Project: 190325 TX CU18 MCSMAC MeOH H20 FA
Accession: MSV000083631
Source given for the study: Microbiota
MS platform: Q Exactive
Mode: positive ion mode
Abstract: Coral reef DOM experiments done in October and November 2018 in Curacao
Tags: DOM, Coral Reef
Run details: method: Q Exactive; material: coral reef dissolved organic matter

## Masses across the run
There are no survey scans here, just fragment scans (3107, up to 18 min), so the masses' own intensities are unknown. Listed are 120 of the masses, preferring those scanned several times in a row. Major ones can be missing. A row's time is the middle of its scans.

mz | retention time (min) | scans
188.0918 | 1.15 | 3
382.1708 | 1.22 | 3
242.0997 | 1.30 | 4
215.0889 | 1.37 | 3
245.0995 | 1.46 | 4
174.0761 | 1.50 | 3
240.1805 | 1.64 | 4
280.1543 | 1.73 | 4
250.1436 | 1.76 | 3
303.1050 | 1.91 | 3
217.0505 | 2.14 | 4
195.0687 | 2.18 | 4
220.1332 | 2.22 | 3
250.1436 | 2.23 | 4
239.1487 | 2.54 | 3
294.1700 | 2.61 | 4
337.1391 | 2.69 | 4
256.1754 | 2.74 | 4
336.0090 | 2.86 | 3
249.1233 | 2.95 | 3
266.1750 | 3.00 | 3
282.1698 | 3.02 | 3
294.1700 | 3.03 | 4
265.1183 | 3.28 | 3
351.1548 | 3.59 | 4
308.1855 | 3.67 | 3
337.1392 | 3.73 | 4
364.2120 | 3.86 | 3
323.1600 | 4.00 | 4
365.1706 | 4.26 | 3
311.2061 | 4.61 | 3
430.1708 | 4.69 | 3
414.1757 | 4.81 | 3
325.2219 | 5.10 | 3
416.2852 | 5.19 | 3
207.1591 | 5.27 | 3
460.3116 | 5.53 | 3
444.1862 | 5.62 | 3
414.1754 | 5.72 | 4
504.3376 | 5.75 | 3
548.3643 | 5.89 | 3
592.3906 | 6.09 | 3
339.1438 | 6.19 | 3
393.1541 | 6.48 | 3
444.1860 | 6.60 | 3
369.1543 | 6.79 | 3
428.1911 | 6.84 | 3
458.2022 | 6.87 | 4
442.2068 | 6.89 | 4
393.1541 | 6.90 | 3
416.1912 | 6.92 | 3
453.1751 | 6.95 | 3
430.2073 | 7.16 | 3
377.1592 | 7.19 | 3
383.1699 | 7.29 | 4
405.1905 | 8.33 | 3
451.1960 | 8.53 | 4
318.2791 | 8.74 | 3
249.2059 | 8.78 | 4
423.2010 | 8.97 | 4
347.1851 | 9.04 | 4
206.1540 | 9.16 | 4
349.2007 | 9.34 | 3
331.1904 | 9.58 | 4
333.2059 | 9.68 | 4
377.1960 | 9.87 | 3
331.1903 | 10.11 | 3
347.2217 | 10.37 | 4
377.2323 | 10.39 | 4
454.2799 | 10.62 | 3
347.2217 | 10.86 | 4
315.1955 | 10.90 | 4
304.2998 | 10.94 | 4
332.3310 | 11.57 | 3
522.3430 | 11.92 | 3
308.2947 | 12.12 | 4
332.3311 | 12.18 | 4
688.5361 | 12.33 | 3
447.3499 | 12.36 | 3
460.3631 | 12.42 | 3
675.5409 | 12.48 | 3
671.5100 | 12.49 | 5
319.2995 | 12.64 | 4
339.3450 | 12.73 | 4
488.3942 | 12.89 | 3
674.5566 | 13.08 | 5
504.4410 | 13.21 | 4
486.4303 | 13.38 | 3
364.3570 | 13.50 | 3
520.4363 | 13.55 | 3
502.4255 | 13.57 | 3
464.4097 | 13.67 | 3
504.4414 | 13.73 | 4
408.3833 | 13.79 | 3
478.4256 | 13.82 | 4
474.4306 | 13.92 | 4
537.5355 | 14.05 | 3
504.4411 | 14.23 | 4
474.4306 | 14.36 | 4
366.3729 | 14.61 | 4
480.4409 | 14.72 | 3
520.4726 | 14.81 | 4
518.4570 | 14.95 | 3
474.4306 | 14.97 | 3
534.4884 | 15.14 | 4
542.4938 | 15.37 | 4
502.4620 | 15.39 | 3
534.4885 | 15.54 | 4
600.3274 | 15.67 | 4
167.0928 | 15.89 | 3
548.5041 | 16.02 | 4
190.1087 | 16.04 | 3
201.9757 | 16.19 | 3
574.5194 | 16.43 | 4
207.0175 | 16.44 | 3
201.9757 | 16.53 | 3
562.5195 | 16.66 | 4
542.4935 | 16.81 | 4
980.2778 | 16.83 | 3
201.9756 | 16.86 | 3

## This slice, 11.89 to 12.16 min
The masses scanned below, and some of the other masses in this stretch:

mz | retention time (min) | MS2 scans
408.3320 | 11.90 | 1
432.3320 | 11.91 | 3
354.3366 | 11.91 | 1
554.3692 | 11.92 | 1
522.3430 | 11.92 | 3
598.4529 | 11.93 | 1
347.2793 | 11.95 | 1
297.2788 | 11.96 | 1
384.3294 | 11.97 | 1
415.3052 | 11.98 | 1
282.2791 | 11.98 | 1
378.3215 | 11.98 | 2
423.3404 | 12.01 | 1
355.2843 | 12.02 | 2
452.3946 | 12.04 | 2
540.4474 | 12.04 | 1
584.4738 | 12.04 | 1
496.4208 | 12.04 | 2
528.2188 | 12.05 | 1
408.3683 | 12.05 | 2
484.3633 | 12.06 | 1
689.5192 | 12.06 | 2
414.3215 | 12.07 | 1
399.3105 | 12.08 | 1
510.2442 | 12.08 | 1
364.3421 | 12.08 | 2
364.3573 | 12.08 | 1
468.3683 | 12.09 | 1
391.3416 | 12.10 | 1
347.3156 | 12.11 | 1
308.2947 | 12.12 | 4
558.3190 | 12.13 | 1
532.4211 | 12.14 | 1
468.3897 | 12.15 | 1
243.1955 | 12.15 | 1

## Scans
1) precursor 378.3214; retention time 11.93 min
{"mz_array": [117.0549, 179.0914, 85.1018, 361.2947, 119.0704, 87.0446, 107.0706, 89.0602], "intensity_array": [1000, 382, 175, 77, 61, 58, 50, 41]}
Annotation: Tentatively methyl 2-[2-(2-tridecoxyethoxy)ethoxy]acetate, CCCCCCCCCCCCCOCCOCCOCC(=O)OC or a related isomer (C20H40O5, [M+NH4]+).
Peaks: 85.1018: C6H13+; 87.0446: C4H7O2+; 107.0706: C4H11O3+; 117.0549: C5H9O3+; 119.0704: C5H11O3+; 179.0914: C7H15O5+; 361.2947: C20H41O5+ (loss of NH3)

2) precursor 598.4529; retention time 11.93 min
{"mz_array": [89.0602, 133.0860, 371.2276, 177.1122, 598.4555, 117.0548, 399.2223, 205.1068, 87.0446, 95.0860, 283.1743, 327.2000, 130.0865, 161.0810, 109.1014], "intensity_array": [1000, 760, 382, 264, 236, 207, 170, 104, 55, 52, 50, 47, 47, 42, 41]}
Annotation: Likely formula C30H60O10 ([M+NH4]+, ion C30H64NO10+). Class: Carboxylic acids and derivatives.
Possible structures for C30H60O10 [M+NH4]+ (probability): CCCCCCCCCCCCCC(=O)OCCOCCOCCOCCOCCOCCOCCOCCO 22%; something else 78%
Peaks: 87.0446: C4H7O2+; 89.0602: C4H9O2+; 95.0860: C7H11+; 109.1014: C8H13+; 117.0548: C5H9O3+; 133.0860: C6H13O3+; 161.0810: C7H13O4+; 177.1122: C8H17O4+; 205.1068: C9H17O5+; 371.2276: C16H35O9+; 399.2223: C17H35O10+; 598.4555: C30H64NO10+ precursor

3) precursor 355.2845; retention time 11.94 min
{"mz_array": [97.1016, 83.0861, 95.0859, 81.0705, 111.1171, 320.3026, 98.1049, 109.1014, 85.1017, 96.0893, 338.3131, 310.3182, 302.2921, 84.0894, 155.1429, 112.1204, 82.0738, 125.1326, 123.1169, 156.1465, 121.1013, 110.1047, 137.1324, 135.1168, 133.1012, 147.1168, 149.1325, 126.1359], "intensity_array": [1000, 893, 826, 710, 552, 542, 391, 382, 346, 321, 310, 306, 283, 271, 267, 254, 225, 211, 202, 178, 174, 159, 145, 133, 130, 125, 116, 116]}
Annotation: The ion is C21H39O4+.
Peaks: 81.0705: C6H9+; 83.0861: C6H11+; 85.1017: C6H13+; 95.0859: C7H11+; 97.1016: C7H13+; 109.1014: C8H13+; 111.1171: C8H15+; 121.1013: C9H13+; 123.1169: C9H15+; 125.1326: C9H17+; 133.1012: C10H13+; 135.1168: C10H15+; 137.1324: C10H17+; 147.1168: C11H15+; 149.1325: C11H17+; 155.1429: C10H19O+

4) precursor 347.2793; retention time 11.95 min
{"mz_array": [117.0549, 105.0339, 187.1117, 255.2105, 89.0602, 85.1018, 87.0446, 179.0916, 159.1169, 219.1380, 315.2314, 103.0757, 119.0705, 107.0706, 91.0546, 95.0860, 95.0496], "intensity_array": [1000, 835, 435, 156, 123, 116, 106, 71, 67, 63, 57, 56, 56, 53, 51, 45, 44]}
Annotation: Best ion formula, uncertain: C19H39O5+.
Peaks: 85.1018: C6H13+; 87.0446: C4H7O2+; 91.0546: C7H7+; 95.0496: C6H7O+; 95.0860: C7H11+; 103.0757: C5H11O2+; 105.0339: C7H5O+; 107.0706: C4H11O3+; 117.0549: C5H9O3+; 119.0705: C5H11O3+; 159.1169: C12H15+; 179.0916: C7H15O5+

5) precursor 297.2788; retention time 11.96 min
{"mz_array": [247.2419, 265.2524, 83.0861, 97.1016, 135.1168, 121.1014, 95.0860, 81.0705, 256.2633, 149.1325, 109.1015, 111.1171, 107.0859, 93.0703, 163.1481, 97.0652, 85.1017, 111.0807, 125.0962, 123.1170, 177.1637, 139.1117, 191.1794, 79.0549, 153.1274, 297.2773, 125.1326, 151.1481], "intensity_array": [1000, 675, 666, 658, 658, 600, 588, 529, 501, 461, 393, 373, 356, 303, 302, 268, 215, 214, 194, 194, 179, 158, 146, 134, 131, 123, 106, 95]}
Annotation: Likely formula C19H36O2 ([M+H]+, ion C19H37O2+).
Peaks: 79.0549: C6H7+; 81.0705: C6H9+; 83.0861: C6H11+; 85.1017: C6H13+; 93.0703: C7H9+; 95.0860: C7H11+; 97.0652: C6H9O+; 97.1016: C7H13+; 107.0859: C8H11+; 109.1015: C8H13+; 111.0807: C7H11O+; 111.1171: C8H15+; 121.1014: C9H13+; 123.1170: C9H15+; 125.0962: C8H13O+; 125.1326: C9H17+; 135.1168: C10H15+; 139.1117: C9H15O+; 149.1325: C11H17+; 151.1481: C11H19+; 153.1274: C10H17O+; 163.1481: C12H19+; 247.2419: C18H31+; 265.2524: C18H33O+ (loss of CH4O); 297.2773: C19H37O2+ precursor

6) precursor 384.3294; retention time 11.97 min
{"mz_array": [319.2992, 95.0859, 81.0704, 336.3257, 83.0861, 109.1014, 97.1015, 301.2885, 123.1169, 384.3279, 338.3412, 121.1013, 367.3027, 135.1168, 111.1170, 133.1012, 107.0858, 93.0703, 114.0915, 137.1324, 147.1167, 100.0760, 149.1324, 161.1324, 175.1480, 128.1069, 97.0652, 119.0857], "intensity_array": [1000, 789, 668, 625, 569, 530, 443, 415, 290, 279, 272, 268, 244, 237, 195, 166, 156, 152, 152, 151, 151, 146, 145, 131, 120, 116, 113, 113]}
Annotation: Likely formula C23H45NOS ([M+H]+, ion C23H46NOS+).
Peaks: 81.0704: C6H9+; 83.0861: C6H11+; 93.0703: C7H9+; 95.0859: C7H11+; 97.0652: C6H9O+; 97.1015: C7H13+; 100.0760: C5H10NO+; 107.0858: C8H11+; 109.1014: C8H13+; 111.1170: C8H15+; 114.0915: C6H12NO+; 119.0857: C9H11+; 121.1013: C9H13+; 123.1169: C9H15+; 128.1069: C7H14NO+; 133.1012: C10H13+; 135.1168: C10H15+; 137.1324: C10H17+; 147.1167: C11H15+; 149.1324: C11H17+; 161.1324: C12H17+; 175.1480: C13H19+; 367.3027: C23H43OS+ (loss of NH3); 384.3279: C23H46NOS+ precursor

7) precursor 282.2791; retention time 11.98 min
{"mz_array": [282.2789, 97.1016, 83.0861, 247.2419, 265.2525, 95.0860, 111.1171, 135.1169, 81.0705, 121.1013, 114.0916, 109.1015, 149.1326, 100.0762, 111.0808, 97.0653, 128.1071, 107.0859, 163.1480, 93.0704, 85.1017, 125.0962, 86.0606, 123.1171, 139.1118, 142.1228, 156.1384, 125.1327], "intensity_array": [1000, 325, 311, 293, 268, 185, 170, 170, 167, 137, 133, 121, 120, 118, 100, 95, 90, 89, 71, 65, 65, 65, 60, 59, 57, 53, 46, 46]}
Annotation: Tentatively the lipid FA 18:1 amide (C18H35NO, [M+H]+).
Peaks: 81.0705: C6H9+; 83.0861: C6H11+; 85.1017: C6H13+; 86.0606: C4H8NO+; 93.0704: C7H9+; 95.0860: C7H11+; 97.0653: C6H9O+; 97.1016: C7H13+; 100.0762: C5H10NO+; 107.0859: C8H11+; 109.1015: C8H13+; 111.0808: C7H11O+; 111.1171: C8H15+; 114.0916: C6H12NO+; 121.1013: C9H13+; 123.1171: C9H15+; 125.0962: C8H13O+; 125.1327: C9H17+; 128.1071: C7H14NO+; 135.1169: C10H15+; 139.1118: C9H15O+; 142.1228: C8H16NO+; 149.1326: C11H17+; 156.1384: C9H18NO+; 247.2419: C18H31+ (loss of H2O + NH3); 265.2525: C18H33O+ (loss of NH3); 282.2789: C18H36NO+ precursor

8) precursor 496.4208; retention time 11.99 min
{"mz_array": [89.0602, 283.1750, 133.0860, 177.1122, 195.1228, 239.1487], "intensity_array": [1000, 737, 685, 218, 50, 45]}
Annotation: Likely formula C26H54O7 ([M+NH4]+, ion C26H58NO7+). Class: Organooxygen compounds.
Peaks: 195.1228: C8H19O5+; 239.1487: C10H23O6+; 283.1750: C12H27O7+

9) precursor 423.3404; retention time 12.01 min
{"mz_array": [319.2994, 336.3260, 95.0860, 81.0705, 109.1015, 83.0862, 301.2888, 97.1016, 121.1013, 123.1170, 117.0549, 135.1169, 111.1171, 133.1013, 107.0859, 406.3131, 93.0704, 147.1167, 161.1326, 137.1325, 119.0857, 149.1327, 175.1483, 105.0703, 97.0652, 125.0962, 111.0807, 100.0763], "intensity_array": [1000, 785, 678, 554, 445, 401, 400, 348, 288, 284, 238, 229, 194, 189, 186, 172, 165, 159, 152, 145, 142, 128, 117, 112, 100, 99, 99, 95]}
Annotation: Candidate ion formulas, none certain: C25H47N2OS+ 0.52. If right, neutral C25H46N2OS, [M+H]+. Assuming C25H47N2OS+: assigned ions: 336.3260 C22H42NO+, 319.2994 C22H39O+, 301.2888 C22H37+, 175.1483 C13H19+, 161.1326 C12H17+, 149.1327 C11H17+, 147.1167 C11H15+, 137.1325 C10H17+, 135.1169 C10H15+, 133.1013 C10H13+, 125.0962 C8H13O+, 123.1170 C9H15+, 121.1013 C9H13+, 119.0857 C9H11+, 111.1171 C8H15+, 111.0807 C7H11O+, 109.1015 C8H13+, 107.0859 C8H11+, 105.0703 C8H9+, 100.0763 C5H10NO+, 97.1016 C7H13+, 97.0652 C6H9O+, 95.0860 C7H11+, 93.0704 C7H9+, 83.0862 C6H11+, 81.0705 C6H9+. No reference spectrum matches.

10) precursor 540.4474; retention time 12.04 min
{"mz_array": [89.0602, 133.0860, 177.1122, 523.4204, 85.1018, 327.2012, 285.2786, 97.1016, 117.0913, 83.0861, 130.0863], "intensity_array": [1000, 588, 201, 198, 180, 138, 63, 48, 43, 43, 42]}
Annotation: Tentatively CCCCCCCCCCCCCCOCCOCCOCCOCCOCCOCCOCCO or a related isomer (C28H58O8, [M+NH4]+).
Peaks: 83.0861: C6H11+; 85.1018: C6H13+; 97.1016: C7H13+; 117.0913: C6H13O2+; 285.2786: C18H37O2+; 327.2012: C14H31O8+; 523.4204: C28H59O8+ (loss of NH3)

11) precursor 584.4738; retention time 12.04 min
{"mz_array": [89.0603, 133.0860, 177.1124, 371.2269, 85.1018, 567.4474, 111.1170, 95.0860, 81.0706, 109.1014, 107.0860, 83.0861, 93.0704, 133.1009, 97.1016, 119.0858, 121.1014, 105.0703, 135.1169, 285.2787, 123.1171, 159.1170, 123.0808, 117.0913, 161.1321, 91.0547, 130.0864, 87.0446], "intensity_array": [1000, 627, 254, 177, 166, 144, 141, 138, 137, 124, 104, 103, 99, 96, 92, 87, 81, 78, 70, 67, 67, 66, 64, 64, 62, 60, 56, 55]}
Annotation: Likely formula C30H62O9 ([M+NH4]+, ion C30H66NO9+).
Possible structures for C30H62O9 [M+NH4]+ (probability): CCCCCCCCCCCCCCOCCOCCOCCOCCOCCOCCOCCOCCO 45%; something else 55%
Peaks: 81.0706: C6H9+; 83.0861: C6H11+; 85.1018: C6H13+; 87.0446: C4H7O2+; 89.0603: C4H9O2+; 91.0547: C7H7+; 93.0704: C7H9+; 95.0860: C7H11+; 97.1016: C7H13+; 105.0703: C8H9+; 107.0860: C8H11+; 109.1014: C8H13+; 111.1170: C8H15+; 117.0913: C6H13O2+; 119.0858: C9H11+; 121.1014: C9H13+; 123.0808: C8H11O+; 123.1171: C9H15+; 133.0860: C6H13O3+; 133.1009: C10H13+; 135.1169: C10H15+; 159.1170: C12H15+; 161.1321: C12H17+; 177.1124: C8H17O4+; 285.2787: C18H37O2+; 567.4474: C30H63O9+ (loss of NH3)

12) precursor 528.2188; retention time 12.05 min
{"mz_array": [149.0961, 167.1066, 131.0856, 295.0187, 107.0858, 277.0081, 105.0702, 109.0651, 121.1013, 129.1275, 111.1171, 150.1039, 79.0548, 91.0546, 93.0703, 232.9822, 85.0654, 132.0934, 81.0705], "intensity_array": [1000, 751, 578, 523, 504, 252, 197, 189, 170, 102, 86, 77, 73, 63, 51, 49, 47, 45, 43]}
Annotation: Small ions: 149.0961 C10H13O+, 131.0856 C10H11+, 129.1275 C8H17O+, 121.1013 C9H13+, 111.1171 C8H15+, 109.0651 C7H9O+, 107.0858 C8H11+, 105.0702 C8H9+, 93.0703 C7H9+, 91.0546 C7H7+, 79.0548 C6H7+. No formula scored well. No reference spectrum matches.

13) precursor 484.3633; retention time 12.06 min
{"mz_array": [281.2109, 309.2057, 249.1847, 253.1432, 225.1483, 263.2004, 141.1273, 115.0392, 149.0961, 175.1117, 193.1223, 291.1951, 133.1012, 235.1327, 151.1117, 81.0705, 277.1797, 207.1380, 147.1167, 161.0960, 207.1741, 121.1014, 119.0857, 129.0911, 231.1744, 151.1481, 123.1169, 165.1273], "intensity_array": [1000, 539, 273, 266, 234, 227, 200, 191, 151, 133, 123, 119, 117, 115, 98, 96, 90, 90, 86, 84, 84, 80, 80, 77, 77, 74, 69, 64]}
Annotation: Likely formula C27H46O6 ([M+NH4]+, ion C27H50NO6+).
Peaks: 81.0705: C6H9+; 115.0392: C5H7O3+; 119.0857: C9H11+; 121.1014: C9H13+; 123.1169: C9H15+; 129.0911: C7H13O2+; 133.1012: C10H13+; 141.1273: C9H17O+; 147.1167: C11H15+; 149.0961: C10H13O+; 151.1117: C10H15O+; 151.1481: C11H19+; 161.0960: C11H13O+; 165.1273: C11H17O+; 175.1117: C12H15O+; 193.1223: C12H17O2+; 207.1380: C13H19O2+; 207.1741: C14H23O+; 225.1483: C13H21O3+; 231.1744: C16H23O+; 235.1327: C14H19O3+; 249.1847: C16H25O2+; 253.1432: C14H21O4+; 263.2004: C17H27O2+; 281.2109: C17H29O3+

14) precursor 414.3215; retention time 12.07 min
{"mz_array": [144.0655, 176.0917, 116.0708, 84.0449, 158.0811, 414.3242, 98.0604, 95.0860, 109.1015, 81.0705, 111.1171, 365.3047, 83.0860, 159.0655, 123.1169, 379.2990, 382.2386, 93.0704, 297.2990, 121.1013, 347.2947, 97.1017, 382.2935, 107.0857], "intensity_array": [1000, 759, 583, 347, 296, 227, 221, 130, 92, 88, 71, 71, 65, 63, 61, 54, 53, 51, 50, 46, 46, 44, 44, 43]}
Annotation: Likely formula C23H43NO5 ([M+H]+, ion C23H44NO5+).
Peaks: 81.0705: C6H9+; 83.0860: C6H11+; 84.0449: C4H6NO+; 93.0704: C7H9+; 95.0860: C7H11+; 97.1017: C7H13+; 98.0604: C5H8NO+; 107.0857: C8H11+; 109.1015: C8H13+; 111.1171: C8H15+; 116.0708: C5H10NO2+; 121.1013: C9H13+; 123.1169: C9H15+; 144.0655: C6H10NO3+; 158.0811: C7H12NO3+; 159.0655: C7H11O4+; 176.0917: C7H14NO4+; 414.3242: C23H44NO5+ precursor

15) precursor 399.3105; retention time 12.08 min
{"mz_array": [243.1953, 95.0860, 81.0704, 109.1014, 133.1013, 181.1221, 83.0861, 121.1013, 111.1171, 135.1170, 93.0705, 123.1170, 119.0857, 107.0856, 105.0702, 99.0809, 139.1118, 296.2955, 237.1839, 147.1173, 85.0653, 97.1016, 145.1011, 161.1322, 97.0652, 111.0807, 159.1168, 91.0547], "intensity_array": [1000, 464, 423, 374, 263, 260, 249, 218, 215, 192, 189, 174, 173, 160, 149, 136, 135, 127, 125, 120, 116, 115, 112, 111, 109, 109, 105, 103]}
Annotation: Best ion formula, uncertain: C23H43O5+.
Peaks: 81.0704: C6H9+; 83.0861: C6H11+; 85.0653: C5H9O+; 91.0547: C7H7+; 93.0705: C7H9+; 95.0860: C7H11+; 97.0652: C6H9O+; 97.1016: C7H13+; 99.0809: C6H11O+; 105.0702: C8H9+; 107.0856: C8H11+; 109.1014: C8H13+; 111.0807: C7H11O+; 111.1171: C8H15+; 119.0857: C9H11+; 121.1013: C9H13+; 123.1170: C9H15+; 133.1013: C10H13+; 135.1170: C10H15+; 139.1118: C9H15O+; 145.1011: C11H13+; 147.1173: C11H15+; 159.1168: C12H15+; 161.1322: C12H17+; 181.1221: C11H17O2+; 243.1953: C14H27O3+

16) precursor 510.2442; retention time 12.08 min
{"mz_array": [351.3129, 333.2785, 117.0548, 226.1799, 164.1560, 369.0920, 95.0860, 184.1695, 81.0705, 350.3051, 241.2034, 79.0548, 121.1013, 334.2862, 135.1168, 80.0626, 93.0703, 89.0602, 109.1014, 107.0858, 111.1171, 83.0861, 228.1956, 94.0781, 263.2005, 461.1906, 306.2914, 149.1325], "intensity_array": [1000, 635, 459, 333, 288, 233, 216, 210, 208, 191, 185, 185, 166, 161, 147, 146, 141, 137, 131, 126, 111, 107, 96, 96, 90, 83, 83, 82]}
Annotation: Small ions: 149.1325 C11H17+, 135.1168 C10H15+, 121.1013 C9H13+, 117.0548 C5H9O3+, 111.1171 C8H15+, 109.1014 C8H13+, 107.0858 C8H11+, 95.0860 C7H11+, 93.0703 C7H9+, 89.0602 C4H9O2+, 83.0861 C6H11+, 81.0705 C6H9+, 79.0548 C6H7+. No formula scored well. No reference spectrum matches.

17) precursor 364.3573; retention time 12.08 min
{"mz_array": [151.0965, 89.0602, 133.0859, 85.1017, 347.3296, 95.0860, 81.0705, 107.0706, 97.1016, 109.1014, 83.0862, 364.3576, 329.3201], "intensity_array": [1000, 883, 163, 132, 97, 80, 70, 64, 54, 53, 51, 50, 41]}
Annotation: Best ion formula, uncertain: C24H46NO+. This spectrum alone may not be enough to confirm it. Much of the strong signal is not assigned to this ion.

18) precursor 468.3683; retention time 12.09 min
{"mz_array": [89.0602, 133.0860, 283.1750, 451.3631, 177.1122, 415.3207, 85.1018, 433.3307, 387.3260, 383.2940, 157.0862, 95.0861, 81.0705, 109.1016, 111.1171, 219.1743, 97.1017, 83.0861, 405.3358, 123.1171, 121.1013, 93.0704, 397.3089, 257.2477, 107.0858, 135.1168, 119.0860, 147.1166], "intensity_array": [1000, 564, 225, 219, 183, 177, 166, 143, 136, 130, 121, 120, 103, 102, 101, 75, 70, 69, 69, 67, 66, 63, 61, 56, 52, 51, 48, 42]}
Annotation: Likely formula C27H46O5 ([M+NH4]+, ion C27H50NO5+).
Peaks: 81.0705: C6H9+; 83.0861: C6H11+; 85.1018: C6H13+; 93.0704: C7H9+; 95.0861: C7H11+; 97.1017: C7H13+; 107.0858: C8H11+; 109.1016: C8H13+; 111.1171: C8H15+; 119.0860: C9H11+; 121.1013: C9H13+; 123.1171: C9H15+; 135.1168: C10H15+; 147.1166: C11H15+; 157.0862: C8H13O3+; 219.1743: C15H23O+; 257.2477: C16H33O2+; 387.3260: C26H43O2+; 415.3207: C27H43O3+ (loss of 2 H2O + NH3)

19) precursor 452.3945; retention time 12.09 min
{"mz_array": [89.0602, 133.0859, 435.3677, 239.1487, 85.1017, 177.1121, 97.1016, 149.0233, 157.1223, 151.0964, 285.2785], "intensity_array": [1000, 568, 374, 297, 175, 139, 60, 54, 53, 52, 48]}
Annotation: Tentatively CCCCCCCCCCCCCCOCCOCCOCCOCCOCCO or a related isomer (C24H50O6, [M+NH4]+).
Peaks: 85.1017: C6H13+; 97.1016: C7H13+; 151.0964: C6H15O4+; 157.1223: C9H17O2+; 239.1487: C10H23O6+; 435.3677: C24H51O6+ (loss of NH3)

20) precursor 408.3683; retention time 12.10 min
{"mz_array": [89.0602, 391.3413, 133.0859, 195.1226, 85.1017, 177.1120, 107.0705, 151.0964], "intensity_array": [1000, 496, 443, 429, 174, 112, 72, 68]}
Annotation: Tentatively 2-[2-[2-(2-tetradecoxyethoxy)ethoxy]ethoxy]ethanol, CCCCCCCCCCCCCCOCCOCCOCCOCCO or a related isomer (C22H46O5, [M+NH4]+). Class: Organooxygen compounds.
Peaks: 85.1017: C6H13+; 107.0705: C4H11O3+; 151.0964: C6H15O4+; 195.1226: C8H19O5+

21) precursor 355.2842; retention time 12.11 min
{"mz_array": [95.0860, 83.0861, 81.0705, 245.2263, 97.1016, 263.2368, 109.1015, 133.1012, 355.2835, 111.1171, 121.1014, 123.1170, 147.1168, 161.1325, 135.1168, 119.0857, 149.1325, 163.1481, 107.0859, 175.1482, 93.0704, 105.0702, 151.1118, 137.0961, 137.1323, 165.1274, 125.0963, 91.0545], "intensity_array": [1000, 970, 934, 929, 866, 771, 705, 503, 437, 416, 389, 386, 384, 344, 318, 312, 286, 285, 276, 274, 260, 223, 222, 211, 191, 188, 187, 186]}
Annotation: The ion is C21H39O4+.
Peaks: 81.0705: C6H9+; 83.0861: C6H11+; 91.0545: C7H7+; 93.0704: C7H9+; 95.0860: C7H11+; 97.1016: C7H13+; 105.0702: C8H9+; 107.0859: C8H11+; 109.1015: C8H13+; 111.1171: C8H15+; 119.0857: C9H11+; 121.1014: C9H13+; 123.1170: C9H15+; 125.0963: C8H13O+; 133.1012: C10H13+; 135.1168: C10H15+; 137.0961: C9H13O+; 137.1323: C10H17+; 147.1168: C11H15+; 149.1325: C11H17+; 151.1118: C10H15O+; 161.1325: C12H17+; 163.1481: C12H19+; 165.1274: C11H17O+; 175.1482: C13H19+; 245.2263: C18H29+; 263.2368: C18H31O+ (loss of C3H8O3); 355.2835: C21H39O4+ precursor

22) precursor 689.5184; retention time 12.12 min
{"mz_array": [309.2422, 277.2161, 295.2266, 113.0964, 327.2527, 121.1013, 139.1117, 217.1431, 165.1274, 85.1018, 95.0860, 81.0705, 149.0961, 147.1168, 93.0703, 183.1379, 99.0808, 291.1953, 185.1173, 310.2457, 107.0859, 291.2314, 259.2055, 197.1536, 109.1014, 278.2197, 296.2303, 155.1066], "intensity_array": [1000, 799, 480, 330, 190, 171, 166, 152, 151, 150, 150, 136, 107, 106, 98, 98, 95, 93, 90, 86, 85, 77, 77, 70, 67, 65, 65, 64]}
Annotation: The ion is C38H73O10+.
Peaks: 81.0705: C6H9+; 85.1018: C6H13+; 93.0703: C7H9+; 95.0860: C7H11+; 99.0808: C6H11O+; 107.0859: C8H11+; 109.1014: C8H13+; 113.0964: C7H13O+; 121.1013: C9H13+; 139.1117: C9H15O+; 147.1168: C11H15+; 149.0961: C10H13O+; 155.1066: C9H15O2+; 165.1274: C11H17O+; 183.1379: C11H19O2+; 185.1173: C10H17O3+; 197.1536: C12H21O2+; 217.1431: C11H21O4+; 259.2055: C18H27O+; 277.2161: C18H29O2+; 291.1953: C18H27O3+; 295.2266: C18H31O3+; 309.2422: C19H33O3+

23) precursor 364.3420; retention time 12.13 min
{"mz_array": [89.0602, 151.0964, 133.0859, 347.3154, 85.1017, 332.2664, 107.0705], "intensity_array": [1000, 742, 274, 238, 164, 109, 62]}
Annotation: Tentatively 2-[2-(2-tetradecoxyethoxy)ethoxy]ethanol, CCCCCCCCCCCCCCOCCOCCOCCO or a related isomer (C20H42O4, [M+NH4]+).
Peaks: 85.1017: C6H13+; 107.0705: C4H11O3+; 151.0964: C6H15O4+; 347.3154: C20H43O4+ (loss of NH3)

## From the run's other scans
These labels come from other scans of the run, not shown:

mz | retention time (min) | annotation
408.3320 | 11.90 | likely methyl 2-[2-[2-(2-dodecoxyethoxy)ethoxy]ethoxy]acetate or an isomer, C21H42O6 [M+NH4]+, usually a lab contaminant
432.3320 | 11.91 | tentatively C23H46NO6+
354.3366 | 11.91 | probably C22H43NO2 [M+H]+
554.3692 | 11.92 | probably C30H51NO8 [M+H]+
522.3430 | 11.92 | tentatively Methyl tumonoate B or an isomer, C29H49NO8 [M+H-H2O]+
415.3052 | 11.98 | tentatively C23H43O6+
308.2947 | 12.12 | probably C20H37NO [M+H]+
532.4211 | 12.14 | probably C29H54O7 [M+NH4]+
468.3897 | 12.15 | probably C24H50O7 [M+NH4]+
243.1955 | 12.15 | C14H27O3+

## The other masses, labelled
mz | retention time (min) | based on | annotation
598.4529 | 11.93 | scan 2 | probably C30H60O10 [M+NH4]+
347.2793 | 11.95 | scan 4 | tentatively C19H39O5+
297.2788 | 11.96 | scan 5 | probably C19H36O2 [M+H]+
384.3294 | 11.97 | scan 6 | probably C23H45NOS [M+H]+
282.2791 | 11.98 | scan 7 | tentatively FA 18:1 amide, C18H35NO [M+H]+, usually a lab contaminant
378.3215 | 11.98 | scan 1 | tentatively methyl 2-[2-(2-tridecoxyethoxy)ethoxy]acetate or an isomer, C20H40O5 [M+NH4]+, usually a lab contaminant
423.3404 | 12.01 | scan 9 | no label
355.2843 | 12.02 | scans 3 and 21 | C21H39O4+
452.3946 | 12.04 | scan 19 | tentatively CCCCCCCCCCCCCCOCCOCCOCCOCCOCCO or an isomer, C24H50O6 [M+NH4]+, usually a lab contaminant
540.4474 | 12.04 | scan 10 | tentatively CCCCCCCCCCCCCCOCCOCCOCCOCCOCCOCCOCCO or an isomer, C28H58O8 [M+NH4]+, usually a lab contaminant
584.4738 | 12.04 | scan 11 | probably C30H62O9 [M+NH4]+, in a PEG-type series, so probably a contaminant
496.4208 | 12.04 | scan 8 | probably C26H54O7 [M+NH4]+, in a PEG-type series, so probably a contaminant
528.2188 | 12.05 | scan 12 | no label
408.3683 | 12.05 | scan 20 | tentatively 2-[2-[2-(2-tetradecoxyethoxy)ethoxy]ethoxy]ethanol or an isomer, C22H46O5 [M+NH4]+, usually a lab contaminant
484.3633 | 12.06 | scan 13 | probably C27H46O6 [M+NH4]+
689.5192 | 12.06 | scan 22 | C38H73O10+
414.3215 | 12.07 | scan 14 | probably C23H43NO5 [M+H]+
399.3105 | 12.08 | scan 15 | tentatively C23H43O5+
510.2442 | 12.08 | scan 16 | no label
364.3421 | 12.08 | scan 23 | tentatively 2-[2-(2-tetradecoxyethoxy)ethoxy]ethanol or an isomer, C20H42O4 [M+NH4]+, usually a lab contaminant
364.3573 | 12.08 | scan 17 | tentatively C24H46NO+ (the spectrum may be mixed)
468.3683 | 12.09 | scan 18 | probably C27H46O5 [M+NH4]+
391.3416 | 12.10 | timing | probably [M+H]+ of the molecule that gives 408.3683 (C22H46O5), usually a lab contaminant
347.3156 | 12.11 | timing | probably [M+H]+ of the molecule that gives 364.3421 (tentatively 2-[2-(2-tetradecoxyethoxy)ethoxy]ethanol or an isomer), usually a lab contaminant
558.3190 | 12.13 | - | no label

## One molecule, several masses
- At 12.05 min, 2 masses probably come from one molecule, tentatively 2-[2-[2-(2-tetradecoxyethoxy)ethoxy]ethoxy]ethanol or an isomer (C22H46O5), usually a lab contaminant: 408.3683 [M+NH4]+ and 391.3416 [M+H]+.
- At 12.08 min, 2 masses probably come from one molecule, tentatively 2-[2-(2-tetradecoxyethoxy)ethoxy]ethanol or an isomer (C20H42O4), usually a lab contaminant: 364.3421 [M+NH4]+ and 347.3156 [M+H]+.